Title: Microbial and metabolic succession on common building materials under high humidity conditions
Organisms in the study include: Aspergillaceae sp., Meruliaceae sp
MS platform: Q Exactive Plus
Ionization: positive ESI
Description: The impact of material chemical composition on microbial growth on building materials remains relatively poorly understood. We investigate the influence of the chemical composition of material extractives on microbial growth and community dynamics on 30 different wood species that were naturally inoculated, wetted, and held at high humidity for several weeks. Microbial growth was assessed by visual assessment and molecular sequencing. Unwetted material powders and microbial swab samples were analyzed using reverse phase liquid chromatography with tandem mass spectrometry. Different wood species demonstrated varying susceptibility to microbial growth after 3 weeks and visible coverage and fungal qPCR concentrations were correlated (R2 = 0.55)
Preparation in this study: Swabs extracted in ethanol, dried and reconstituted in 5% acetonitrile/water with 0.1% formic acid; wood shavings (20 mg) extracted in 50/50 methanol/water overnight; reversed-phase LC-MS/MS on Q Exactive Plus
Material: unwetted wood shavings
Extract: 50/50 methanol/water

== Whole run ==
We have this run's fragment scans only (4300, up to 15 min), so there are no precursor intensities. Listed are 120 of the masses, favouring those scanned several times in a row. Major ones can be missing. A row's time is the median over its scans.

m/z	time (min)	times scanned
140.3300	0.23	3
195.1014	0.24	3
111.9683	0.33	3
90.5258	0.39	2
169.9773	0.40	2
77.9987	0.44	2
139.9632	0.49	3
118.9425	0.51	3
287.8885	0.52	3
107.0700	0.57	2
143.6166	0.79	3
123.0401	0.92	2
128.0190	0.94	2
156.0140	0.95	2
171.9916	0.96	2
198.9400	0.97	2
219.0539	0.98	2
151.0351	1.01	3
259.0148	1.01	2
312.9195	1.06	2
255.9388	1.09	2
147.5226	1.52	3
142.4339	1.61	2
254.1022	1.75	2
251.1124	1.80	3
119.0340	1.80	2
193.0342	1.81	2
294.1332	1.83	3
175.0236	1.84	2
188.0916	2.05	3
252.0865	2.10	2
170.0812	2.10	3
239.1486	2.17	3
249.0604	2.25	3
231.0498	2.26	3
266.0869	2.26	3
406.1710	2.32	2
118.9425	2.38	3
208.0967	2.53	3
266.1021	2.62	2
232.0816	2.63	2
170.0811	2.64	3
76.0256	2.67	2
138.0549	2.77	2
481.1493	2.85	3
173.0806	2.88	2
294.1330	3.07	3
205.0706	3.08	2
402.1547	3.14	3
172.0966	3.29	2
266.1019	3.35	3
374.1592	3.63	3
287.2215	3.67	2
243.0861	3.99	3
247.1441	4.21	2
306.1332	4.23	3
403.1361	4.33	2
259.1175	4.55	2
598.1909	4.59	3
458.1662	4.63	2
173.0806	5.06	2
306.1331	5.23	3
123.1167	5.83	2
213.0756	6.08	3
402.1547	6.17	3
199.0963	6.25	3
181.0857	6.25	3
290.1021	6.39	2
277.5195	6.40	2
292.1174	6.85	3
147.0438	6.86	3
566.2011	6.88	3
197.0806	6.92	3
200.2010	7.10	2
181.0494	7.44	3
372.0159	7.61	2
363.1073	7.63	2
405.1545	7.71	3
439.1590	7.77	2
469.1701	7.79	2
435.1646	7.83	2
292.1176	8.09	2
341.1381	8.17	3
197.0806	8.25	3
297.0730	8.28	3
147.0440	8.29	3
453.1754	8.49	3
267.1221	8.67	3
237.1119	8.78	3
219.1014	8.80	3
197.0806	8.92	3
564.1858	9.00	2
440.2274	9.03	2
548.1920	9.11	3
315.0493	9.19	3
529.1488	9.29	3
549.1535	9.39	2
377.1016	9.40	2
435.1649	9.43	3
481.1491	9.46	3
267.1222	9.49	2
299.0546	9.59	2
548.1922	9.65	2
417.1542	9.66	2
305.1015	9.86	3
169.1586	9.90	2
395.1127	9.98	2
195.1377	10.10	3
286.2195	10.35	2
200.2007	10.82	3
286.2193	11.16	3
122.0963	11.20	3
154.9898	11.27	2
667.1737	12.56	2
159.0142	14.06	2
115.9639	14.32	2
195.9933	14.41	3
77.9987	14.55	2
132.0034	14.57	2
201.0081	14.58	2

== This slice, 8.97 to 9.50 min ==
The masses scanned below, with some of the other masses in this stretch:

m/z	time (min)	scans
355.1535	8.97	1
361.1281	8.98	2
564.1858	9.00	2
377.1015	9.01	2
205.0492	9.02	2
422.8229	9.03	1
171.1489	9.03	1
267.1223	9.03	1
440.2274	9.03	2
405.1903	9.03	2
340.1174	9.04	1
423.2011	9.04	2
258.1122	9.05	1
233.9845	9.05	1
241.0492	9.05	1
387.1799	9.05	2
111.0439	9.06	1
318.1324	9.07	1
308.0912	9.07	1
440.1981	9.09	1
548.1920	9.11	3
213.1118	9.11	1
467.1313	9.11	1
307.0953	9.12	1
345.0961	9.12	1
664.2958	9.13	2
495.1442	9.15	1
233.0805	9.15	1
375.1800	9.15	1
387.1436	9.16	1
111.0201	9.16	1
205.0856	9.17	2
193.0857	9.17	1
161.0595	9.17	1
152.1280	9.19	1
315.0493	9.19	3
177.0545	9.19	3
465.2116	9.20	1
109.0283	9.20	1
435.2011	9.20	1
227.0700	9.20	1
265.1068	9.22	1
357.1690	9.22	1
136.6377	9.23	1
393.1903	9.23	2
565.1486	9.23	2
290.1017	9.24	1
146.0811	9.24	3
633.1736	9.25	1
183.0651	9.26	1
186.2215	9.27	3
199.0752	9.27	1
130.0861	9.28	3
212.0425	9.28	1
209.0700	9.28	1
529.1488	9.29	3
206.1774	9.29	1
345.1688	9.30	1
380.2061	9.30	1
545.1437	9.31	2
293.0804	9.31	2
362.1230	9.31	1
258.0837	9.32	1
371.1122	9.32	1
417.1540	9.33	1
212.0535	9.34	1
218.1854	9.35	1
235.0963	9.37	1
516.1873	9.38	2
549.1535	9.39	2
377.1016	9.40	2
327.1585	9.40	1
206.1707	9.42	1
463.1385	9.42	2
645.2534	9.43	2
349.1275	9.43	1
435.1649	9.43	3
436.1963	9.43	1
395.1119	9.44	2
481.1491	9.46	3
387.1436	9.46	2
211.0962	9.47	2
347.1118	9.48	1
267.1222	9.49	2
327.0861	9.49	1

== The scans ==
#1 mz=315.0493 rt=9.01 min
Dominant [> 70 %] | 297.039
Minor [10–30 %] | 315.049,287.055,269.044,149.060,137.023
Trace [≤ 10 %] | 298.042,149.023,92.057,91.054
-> Ion C16H11O7+, likely [M+H]+ of C16H10O7; structure open.
Assigned peaks:
137.023 C7H5O3+
149.023 C8H5O3+
269.044 C15H9O5+ loss of CH2O2
287.055 C15H11O6+ loss of CO
297.039 C16H9O6+ loss of H2O
315.049 C16H11O7+ precursor

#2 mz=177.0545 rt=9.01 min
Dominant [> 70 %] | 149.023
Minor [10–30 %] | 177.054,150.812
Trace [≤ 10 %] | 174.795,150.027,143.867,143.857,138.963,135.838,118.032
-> Likely Monoethyl phthalate, CCOC(=O)c1ccccc1C(=O)O or a close isomer (C10H10O4, [M+H-H2O]+).
Assigned peaks:
149.023 C8H5O3+ loss of C2H4
177.054 C10H9O3+ precursor
Possible structures for C10H10O4 [M+H-H2O]+ (probability):
Monoethyl phthalate, CCOC(=O)c1ccccc1C(=O)O: 0.18
other: 0.82

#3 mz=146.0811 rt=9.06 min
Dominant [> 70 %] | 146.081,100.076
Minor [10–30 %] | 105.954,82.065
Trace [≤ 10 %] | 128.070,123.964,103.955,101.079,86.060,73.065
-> Ion C6H12NO3+, likely [M+H]+ of C6H11NO3; structure open. Class: Carboxylic acids and derivatives.
Assigned peaks:
82.065 C5H8N+ loss of CH2O2 + H2O
86.060 C4H8NO+ loss of C2H4O2
100.076 C5H10NO+ loss of CH2O2
128.070 C6H10NO2+ loss of H2O
146.081 C6H12NO3+ precursor
Possible structures for C6H11NO3 [M+H]+ (probability):
CN1CC(O)CC1C(=O)O: 0.06
O=C(O)C1CCC(O)CN1: 0.06
O=C(O)C1CC(O)CCN1: 0.03
other: 0.85

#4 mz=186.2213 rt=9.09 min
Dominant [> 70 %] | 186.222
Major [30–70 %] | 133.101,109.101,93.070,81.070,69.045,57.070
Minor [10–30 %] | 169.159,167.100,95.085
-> Composition C12H28N+; not identified further.

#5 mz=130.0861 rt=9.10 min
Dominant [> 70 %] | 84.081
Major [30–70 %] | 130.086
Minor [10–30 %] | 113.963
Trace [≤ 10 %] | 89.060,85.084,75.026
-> Ion C6H12NO2+, likely [M+H]+ of C6H11NO2; structure open.
Assigned peaks:
84.081 C5H10N+ loss of CH2O2
130.086 C6H12NO2+ precursor

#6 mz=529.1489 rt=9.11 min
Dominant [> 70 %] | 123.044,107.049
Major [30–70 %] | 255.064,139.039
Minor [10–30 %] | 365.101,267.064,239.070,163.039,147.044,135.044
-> Ion C30H25O9+, likely [M+H]+ of C30H24O9; structure open.
Assigned peaks:
107.049 C7H7O+
123.044 C7H7O2+
135.044 C8H7O2+
139.039 C7H7O3+
147.044 C9H7O2+
163.039 C9H7O3+
239.070 C15H11O3+
255.064 C15H11O4+
267.064 C16H11O4+
365.101 C21H17O6+

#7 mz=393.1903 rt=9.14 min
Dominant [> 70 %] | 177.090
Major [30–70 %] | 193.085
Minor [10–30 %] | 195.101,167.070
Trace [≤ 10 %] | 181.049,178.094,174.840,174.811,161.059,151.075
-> Ion C21H29O7+, likely [M+H]+ of C21H28O7; structure open.
Assigned peaks:
151.075 C9H11O2+
161.059 C10H9O2+
167.070 C9H11O3+
177.090 C11H13O2+
181.049 C9H9O4+
193.085 C11H13O3+
195.101 C11H15O3+

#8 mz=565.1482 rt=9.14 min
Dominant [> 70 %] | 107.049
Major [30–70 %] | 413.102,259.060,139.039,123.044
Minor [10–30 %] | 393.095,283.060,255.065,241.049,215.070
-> Candidate ion formulas, none certain: C33H25O9+ 0.53; C25H29N2O11S+ 0.09. Assuming C33H25O9+: fragments: 413.102 C25H17O6+, 393.095 C22H17O7+, 283.060 C16H11O5+, 259.060 C14H11O5+, 255.065 C15H11O4+, 241.049 C14H9O4+, 215.070 C13H11O3+, 139.039 C7H7O3+, 123.044 C7H7O2+, 107.049 C7H7O+.

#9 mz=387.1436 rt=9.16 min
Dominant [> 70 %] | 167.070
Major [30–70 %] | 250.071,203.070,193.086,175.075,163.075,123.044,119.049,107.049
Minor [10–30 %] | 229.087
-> Ion C21H23O7+, likely [M+H]+ of C21H22O7; structure open.
Assigned peaks:
107.049 C7H7O+
119.049 C8H7O+
123.044 C7H7O2+
163.075 C10H11O2+
167.070 C9H11O3+
175.075 C11H11O2+
193.086 C11H13O3+
203.070 C12H11O3+
Possible structures for C21H22O7 [M+H]+ (probability):
COc1cc(CC2C(=O)OCC2Cc2ccc3c(c2)OCO3)cc(OC)c1O: 0.13
COc1cc(C2OCC3C(c4ccc5c(c4)OCO5)OCC23)cc(OC)c1O: 0.13
5'-demethylyatein, COc1cc(CC2C(=O)OCC2Cc2ccc3c(c2)OCO3)cc(O)c1OC: 0.10
COc1cc(C2OCC3C(c4ccc5c(c4)OCO5)OCC23)cc(O)c1OC: 0.04
other: 0.60

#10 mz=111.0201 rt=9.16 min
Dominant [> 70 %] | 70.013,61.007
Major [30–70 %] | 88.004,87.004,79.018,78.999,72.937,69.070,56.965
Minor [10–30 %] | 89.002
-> No annotation.

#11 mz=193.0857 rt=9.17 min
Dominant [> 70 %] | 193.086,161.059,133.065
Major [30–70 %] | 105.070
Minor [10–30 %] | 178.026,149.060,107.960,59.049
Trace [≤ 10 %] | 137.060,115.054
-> Composition C11H13O3+; not identified further. Class: Phenols.
Assigned peaks:
59.049 C3H7O+
105.070 C8H9+ loss of C3H4O3
115.054 C9H7+ loss of C2H6O3
133.065 C9H9O+ loss of C2H4O2
137.060 C8H9O2+ loss of C3H4O
149.060 C9H9O2+ loss of C2H4O
161.059 C10H9O2+ loss of CH4O
193.086 C11H13O3+ precursor

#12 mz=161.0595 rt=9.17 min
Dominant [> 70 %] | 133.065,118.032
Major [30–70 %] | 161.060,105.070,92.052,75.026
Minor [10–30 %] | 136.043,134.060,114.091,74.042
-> Composition C10H9O2+; not identified further.

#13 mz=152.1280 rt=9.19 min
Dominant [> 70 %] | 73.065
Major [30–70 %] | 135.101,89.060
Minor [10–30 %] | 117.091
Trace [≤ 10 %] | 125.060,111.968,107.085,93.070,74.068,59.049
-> Tentatively 2-(2-Ethoxyethoxy)ethanol, CCOCCOCCO (C6H14O3, [M+NH4]+). Class: Organooxygen compounds.
Assigned peaks:
59.049 C3H7O+
73.065 C4H9O+
89.060 C4H9O2+
117.091 C6H13O2+ loss of H2O + NH3
135.101 C6H15O3+ loss of NH3
Possible structures for C6H14O3 [M+NH4]+ (probability):
2-(2-Ethoxyethoxy)ethanol, CCOCCOCCO: 0.54
other: 0.46

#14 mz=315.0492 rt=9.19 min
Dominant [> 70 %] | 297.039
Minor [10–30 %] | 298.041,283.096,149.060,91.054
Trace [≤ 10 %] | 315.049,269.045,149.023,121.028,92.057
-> Ion C16H11O7+, likely [M+H]+ of C16H10O7; structure open.
Assigned peaks:
121.028 C7H5O2+
149.023 C8H5O3+
269.045 C15H9O5+ loss of CH2O2
297.039 C16H9O6+ loss of H2O
315.049 C16H11O7+ precursor

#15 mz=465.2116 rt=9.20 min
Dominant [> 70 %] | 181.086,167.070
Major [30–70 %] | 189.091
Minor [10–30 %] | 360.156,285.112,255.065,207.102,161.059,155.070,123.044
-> Ion C24H33O9+, likely [M+H]+ of C24H32O9; structure open.
Assigned peaks:
123.044 C7H7O2+
155.070 C8H11O3+
161.059 C10H9O2+
167.070 C9H11O3+
181.086 C10H13O3+
189.091 C12H13O2+
207.102 C12H15O3+
255.065 C15H11O4+
285.112 C17H17O4+
360.156 C20H24O6+•

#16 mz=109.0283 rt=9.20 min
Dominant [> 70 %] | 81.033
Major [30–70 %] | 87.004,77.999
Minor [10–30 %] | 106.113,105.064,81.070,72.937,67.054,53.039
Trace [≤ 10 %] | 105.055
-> Composition C6H5O2+; not identified further.

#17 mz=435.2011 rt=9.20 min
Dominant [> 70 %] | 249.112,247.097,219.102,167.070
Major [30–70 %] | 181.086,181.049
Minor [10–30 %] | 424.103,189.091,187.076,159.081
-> Composition C23H31O8+; not identified further.
Assigned peaks:
159.081 C11H11O+
167.070 C9H11O3+
181.049 C9H9O4+
181.086 C10H13O3+
187.076 C12H11O2+
189.091 C12H13O2+
219.102 C13H15O3+
249.112 C14H17O4+

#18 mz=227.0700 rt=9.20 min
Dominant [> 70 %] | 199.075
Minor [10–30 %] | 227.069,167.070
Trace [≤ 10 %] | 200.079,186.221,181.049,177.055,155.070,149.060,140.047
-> Composition C14H11O3+; not identified further.
Assigned peaks:
177.055 C10H9O3+ loss of C4H2
199.075 C13H11O2+ loss of CO
227.069 C14H11O3+ precursor

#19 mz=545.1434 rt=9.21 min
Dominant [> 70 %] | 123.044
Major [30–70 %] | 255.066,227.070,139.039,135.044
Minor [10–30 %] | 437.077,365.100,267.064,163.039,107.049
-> Composition C30H25O10+; not identified further.
Assigned peaks:
107.049 C7H7O+
123.044 C7H7O2+
135.044 C8H7O2+
139.039 C7H7O3+
163.039 C9H7O3+
227.070 C14H11O3+
267.064 C16H11O4+

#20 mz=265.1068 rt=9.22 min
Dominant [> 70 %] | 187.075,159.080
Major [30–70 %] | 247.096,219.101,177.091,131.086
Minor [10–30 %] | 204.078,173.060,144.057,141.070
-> Ion C14H17O5+, likely [M+H]+ of C14H16O5; structure open.
Assigned peaks:
131.086 C10H11+
141.070 C11H9+
144.057 C10H8O+•
159.080 C11H11O+
173.060 C11H9O2+ loss of C3H8O3
177.091 C11H13O2+ loss of C3H4O3
187.075 C12H11O2+ loss of C2H6O3
204.078 C12H12O3+•
219.101 C13H15O3+ loss of CH2O2
247.096 C14H15O4+ loss of H2O

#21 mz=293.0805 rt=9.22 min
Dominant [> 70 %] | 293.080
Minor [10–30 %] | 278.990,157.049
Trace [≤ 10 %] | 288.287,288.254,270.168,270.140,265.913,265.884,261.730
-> Ion formula probably C18H13O4+.

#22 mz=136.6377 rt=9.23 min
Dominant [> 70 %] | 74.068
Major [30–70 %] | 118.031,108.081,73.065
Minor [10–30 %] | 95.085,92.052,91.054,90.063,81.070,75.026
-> Unassigned.

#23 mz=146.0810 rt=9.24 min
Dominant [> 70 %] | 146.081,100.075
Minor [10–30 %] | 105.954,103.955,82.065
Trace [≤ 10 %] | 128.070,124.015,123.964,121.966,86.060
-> Ion C6H12NO3+, likely [M+H]+ of C6H11NO3; structure open. Class: Carboxylic acids and derivatives.
Assigned peaks:
82.065 C5H8N+ loss of CH2O2 + H2O
86.060 C4H8NO+ loss of C2H4O2
100.075 C5H10NO+ loss of CH2O2
128.070 C6H10NO2+ loss of H2O
146.081 C6H12NO3+ precursor
Possible structures for C6H11NO3 [M+H]+ (probability):
CN1CC(O)CC1C(=O)O: 0.06
O=C(O)C1CCC(O)CN1: 0.06
O=C(O)C1CC(O)CCN1: 0.03
other: 0.85

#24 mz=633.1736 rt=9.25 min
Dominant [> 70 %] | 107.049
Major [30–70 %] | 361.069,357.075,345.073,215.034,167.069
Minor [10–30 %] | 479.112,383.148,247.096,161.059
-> Low-mass fragments fit 107.049 C7H7O+.

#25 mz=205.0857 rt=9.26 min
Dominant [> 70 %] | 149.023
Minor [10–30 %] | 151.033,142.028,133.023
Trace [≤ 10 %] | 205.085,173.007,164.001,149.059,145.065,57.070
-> Composition C12H13O3+; not identified further.
Assigned peaks:
57.070 C4H9+
145.065 C10H9O+ loss of C2H4O2
149.023 C8H5O3+ loss of C4H8
149.059 C9H9O2+ loss of C3H4O
205.085 C12H13O3+ precursor

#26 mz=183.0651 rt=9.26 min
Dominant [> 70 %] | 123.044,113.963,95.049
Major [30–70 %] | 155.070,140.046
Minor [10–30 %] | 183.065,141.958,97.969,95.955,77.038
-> Ion C9H11O4+, likely [M+H]+ of C9H10O4; structure open.
Assigned peaks:
77.038 C6H5+
95.049 C6H7O+ loss of C3H4O3
123.044 C7H7O2+ loss of C2H4O2
140.046 C7H8O3+•
155.070 C8H11O3+ loss of CO
183.065 C9H11O4+ precursor
Possible structures for C9H10O4 [M+H]+ (probability):
Syringaldehyde, COc1cc(C=O)cc(OC)c1O: 0.37
other: 0.63

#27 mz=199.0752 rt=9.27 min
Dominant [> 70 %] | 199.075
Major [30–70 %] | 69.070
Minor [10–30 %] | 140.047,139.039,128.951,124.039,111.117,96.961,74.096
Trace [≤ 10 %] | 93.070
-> Ion formula probably C13H11O2+. May be an in-source fragment.

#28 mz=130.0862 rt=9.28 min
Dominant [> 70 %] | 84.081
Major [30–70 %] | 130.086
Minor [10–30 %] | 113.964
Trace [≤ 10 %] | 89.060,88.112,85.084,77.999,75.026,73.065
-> Ion C6H12NO2+, likely [M+H]+ of C6H11NO2; structure open.
Assigned peaks:
84.081 C5H10N+ loss of CH2O2
89.060 C4H9O2+ loss of C2H3N
130.086 C6H12NO2+ precursor

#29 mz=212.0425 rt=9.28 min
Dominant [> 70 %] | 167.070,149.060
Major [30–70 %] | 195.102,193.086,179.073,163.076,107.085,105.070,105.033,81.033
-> Low-mass fragments fit 81.033 C5H5O+.

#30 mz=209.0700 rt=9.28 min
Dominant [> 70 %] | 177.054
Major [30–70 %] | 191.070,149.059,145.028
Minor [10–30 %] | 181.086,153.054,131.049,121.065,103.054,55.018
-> Low-mass fragments fit 103.054 C8H7+, 55.018 C3H3O+.

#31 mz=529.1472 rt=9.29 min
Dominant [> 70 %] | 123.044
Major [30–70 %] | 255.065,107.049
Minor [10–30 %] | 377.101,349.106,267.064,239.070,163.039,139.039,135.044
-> Ion C30H25O9+, likely [M+H]+ of C30H24O9; structure open.
Assigned peaks:
107.049 C7H7O+
123.044 C7H7O2+
135.044 C8H7O2+
139.039 C7H7O3+
163.039 C9H7O3+
239.070 C15H11O3+
255.065 C15H11O4+
267.064 C16H11O4+
349.106 C21H17O5+
377.101 C22H17O6+

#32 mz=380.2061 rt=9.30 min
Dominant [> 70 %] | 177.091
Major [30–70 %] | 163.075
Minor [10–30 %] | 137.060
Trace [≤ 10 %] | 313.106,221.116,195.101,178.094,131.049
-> Ion C20H30NO6+, likely [M+NH4]+ of C20H26O6; structure open.
Assigned peaks:
131.049 C9H7O+
137.060 C8H9O2+
163.075 C10H11O2+
177.091 C11H13O2+
195.101 C11H15O3+

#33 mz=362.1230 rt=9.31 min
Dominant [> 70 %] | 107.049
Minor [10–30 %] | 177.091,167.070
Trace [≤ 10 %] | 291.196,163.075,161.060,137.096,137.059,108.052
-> Ion formula probably C18H20NO7+.
Assigned peaks:
107.049 C7H7O+
137.096 C9H13O+
163.075 C10H11O2+
167.070 C9H11O3+
177.091 C11H13O2+

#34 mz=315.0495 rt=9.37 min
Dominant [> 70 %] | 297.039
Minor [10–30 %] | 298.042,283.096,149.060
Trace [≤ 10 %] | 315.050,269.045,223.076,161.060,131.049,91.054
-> Ion C16H11O7+, likely [M+H]+ of C16H10O7; structure open.
Assigned peaks:
131.049 C9H7O+
269.045 C15H9O5+ loss of CH2O2
297.039 C16H9O6+ loss of H2O
315.050 C16H11O7+ precursor

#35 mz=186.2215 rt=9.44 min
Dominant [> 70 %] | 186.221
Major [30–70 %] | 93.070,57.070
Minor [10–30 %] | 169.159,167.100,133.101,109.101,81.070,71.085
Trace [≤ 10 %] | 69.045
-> Composition C12H28N+; not identified further.

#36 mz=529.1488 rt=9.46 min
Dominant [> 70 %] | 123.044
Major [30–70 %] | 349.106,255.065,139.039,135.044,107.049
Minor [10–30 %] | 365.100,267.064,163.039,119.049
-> Ion C30H25O9+, likely [M+H]+ of C30H24O9; structure open.
Assigned peaks:
107.049 C7H7O+
119.049 C8H7O+
123.044 C7H7O2+
135.044 C8H7O2+
139.039 C7H7O3+
163.039 C9H7O3+
255.065 C15H11O4+
267.064 C16H11O4+
349.106 C21H17O5+
365.100 C21H17O6+

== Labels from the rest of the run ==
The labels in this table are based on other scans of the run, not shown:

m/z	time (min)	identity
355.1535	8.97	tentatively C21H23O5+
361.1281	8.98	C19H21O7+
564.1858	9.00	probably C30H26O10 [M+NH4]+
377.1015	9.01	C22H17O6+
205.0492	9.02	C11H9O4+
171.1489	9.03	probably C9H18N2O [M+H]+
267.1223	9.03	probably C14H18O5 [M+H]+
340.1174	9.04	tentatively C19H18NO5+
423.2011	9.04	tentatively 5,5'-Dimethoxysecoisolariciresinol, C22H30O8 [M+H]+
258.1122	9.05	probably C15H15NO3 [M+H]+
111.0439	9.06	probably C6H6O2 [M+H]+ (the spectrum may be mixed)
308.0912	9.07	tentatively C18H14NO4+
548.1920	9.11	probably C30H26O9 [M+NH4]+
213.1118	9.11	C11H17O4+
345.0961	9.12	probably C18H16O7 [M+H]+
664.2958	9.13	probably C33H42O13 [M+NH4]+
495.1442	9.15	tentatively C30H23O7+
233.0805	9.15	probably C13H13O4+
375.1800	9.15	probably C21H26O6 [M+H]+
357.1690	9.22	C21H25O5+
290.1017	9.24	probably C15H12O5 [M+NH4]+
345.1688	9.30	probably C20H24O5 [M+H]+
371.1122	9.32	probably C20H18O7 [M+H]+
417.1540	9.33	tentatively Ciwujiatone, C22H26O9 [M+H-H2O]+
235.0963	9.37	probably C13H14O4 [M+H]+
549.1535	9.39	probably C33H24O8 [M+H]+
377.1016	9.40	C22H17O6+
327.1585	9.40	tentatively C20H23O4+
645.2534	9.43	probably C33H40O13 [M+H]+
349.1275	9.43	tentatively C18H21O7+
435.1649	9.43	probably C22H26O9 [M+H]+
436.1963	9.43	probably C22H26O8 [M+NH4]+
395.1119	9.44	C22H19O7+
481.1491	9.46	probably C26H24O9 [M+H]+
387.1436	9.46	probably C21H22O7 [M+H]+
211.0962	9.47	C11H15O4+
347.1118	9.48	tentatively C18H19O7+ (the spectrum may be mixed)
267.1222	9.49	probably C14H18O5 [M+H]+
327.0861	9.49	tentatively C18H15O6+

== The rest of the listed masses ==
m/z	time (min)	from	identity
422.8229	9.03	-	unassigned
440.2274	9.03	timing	probably [M+NH4]+ of the molecule that gives 423.2011 (tentatively 5,5'-Dimethoxysecoisolariciresinol)
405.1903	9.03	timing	probably [M+H-H2O]+ of the molecule that gives 423.2011 (tentatively 5,5'-Dimethoxysecoisolariciresinol)
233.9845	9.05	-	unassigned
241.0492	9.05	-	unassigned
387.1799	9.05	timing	probably [M+H-2H2O]+ of the molecule that gives 423.2011 (tentatively 5,5'-Dimethoxysecoisolariciresinol)
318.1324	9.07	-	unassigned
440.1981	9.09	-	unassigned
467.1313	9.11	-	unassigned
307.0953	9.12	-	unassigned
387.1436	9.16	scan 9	probably C21H22O7 [M+H]+
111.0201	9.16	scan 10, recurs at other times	unassigned (perhaps background, or a peak's tail)
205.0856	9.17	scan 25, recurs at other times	C12H13O3+ (perhaps background, or a peak's tail)
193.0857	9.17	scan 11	C11H13O3+
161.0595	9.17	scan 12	probably C10H9O2+
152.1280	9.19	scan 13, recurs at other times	tentatively 2-(2-Ethoxyethoxy)ethanol, C6H14O3 [M+NH4]+, usually a lab contaminant (perhaps background, or a peak's tail)
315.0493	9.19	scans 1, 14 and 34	probably C16H10O7 [M+H]+
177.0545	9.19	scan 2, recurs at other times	likely Monoethyl phthalate or an isomer, C10H10O4 [M+H-H2O]+, usually a lab contaminant (perhaps background, or a peak's tail)
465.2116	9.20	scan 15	probably C24H32O9 [M+H]+
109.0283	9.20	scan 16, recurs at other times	probably C6H5O2+ (perhaps background, or a peak's tail)
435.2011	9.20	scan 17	C23H31O8+
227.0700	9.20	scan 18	C14H11O3+
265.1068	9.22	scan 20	probably C14H16O5 [M+H]+
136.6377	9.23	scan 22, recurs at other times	unassigned (perhaps background, or a peak's tail)
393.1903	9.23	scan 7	probably C21H28O7 [M+H]+
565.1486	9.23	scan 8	unassigned
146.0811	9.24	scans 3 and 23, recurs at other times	probably C6H11NO3 [M+H]+ (perhaps background, or a peak's tail)
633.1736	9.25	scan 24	unassigned
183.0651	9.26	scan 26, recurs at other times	probably C9H10O4 [M+H]+ (perhaps background, or a peak's tail)
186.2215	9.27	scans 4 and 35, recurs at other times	probably C12H28N+ (perhaps background, or a peak's tail)
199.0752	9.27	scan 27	tentatively C13H11O2+
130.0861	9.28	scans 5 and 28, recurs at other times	probably C6H11NO2 [M+H]+ (perhaps background, or a peak's tail)
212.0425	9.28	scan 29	unassigned
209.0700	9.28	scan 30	unassigned
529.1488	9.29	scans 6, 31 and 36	probably C30H24O9 [M+H]+
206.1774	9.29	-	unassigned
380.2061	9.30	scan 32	probably C20H26O6 [M+NH4]+
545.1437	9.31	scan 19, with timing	probably [2M+H]+ of the molecule that gives 290.1017 (C15H12O5)
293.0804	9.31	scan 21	tentatively C18H13O4+
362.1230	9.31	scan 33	tentatively C18H20NO7+
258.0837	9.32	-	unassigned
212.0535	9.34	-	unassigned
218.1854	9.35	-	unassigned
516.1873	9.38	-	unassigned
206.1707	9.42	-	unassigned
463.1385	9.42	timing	probably [M+H-H2O]+ of the molecule that gives 481.1491 (C26H24O9)

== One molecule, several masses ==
- At 9.04 min, 4 masses probably come from one molecule, tentatively 5,5'-Dimethoxysecoisolariciresinol (C22H30O8): 423.2011 [M+H]+, 440.2274 [M+NH4]+, 405.1903 [M+H-H2O]+ and 387.1799 [M+H-2H2O]+.
- At 9.24 min, 2 masses probably come from one molecule, C15H12O5: 290.1017 [M+NH4]+ and 545.1437 [2M+H]+.
- At 9.46 min, 2 masses probably come from one molecule, C26H24O9: 481.1491 [M+H]+ and 463.1385 [M+H-H2O]+.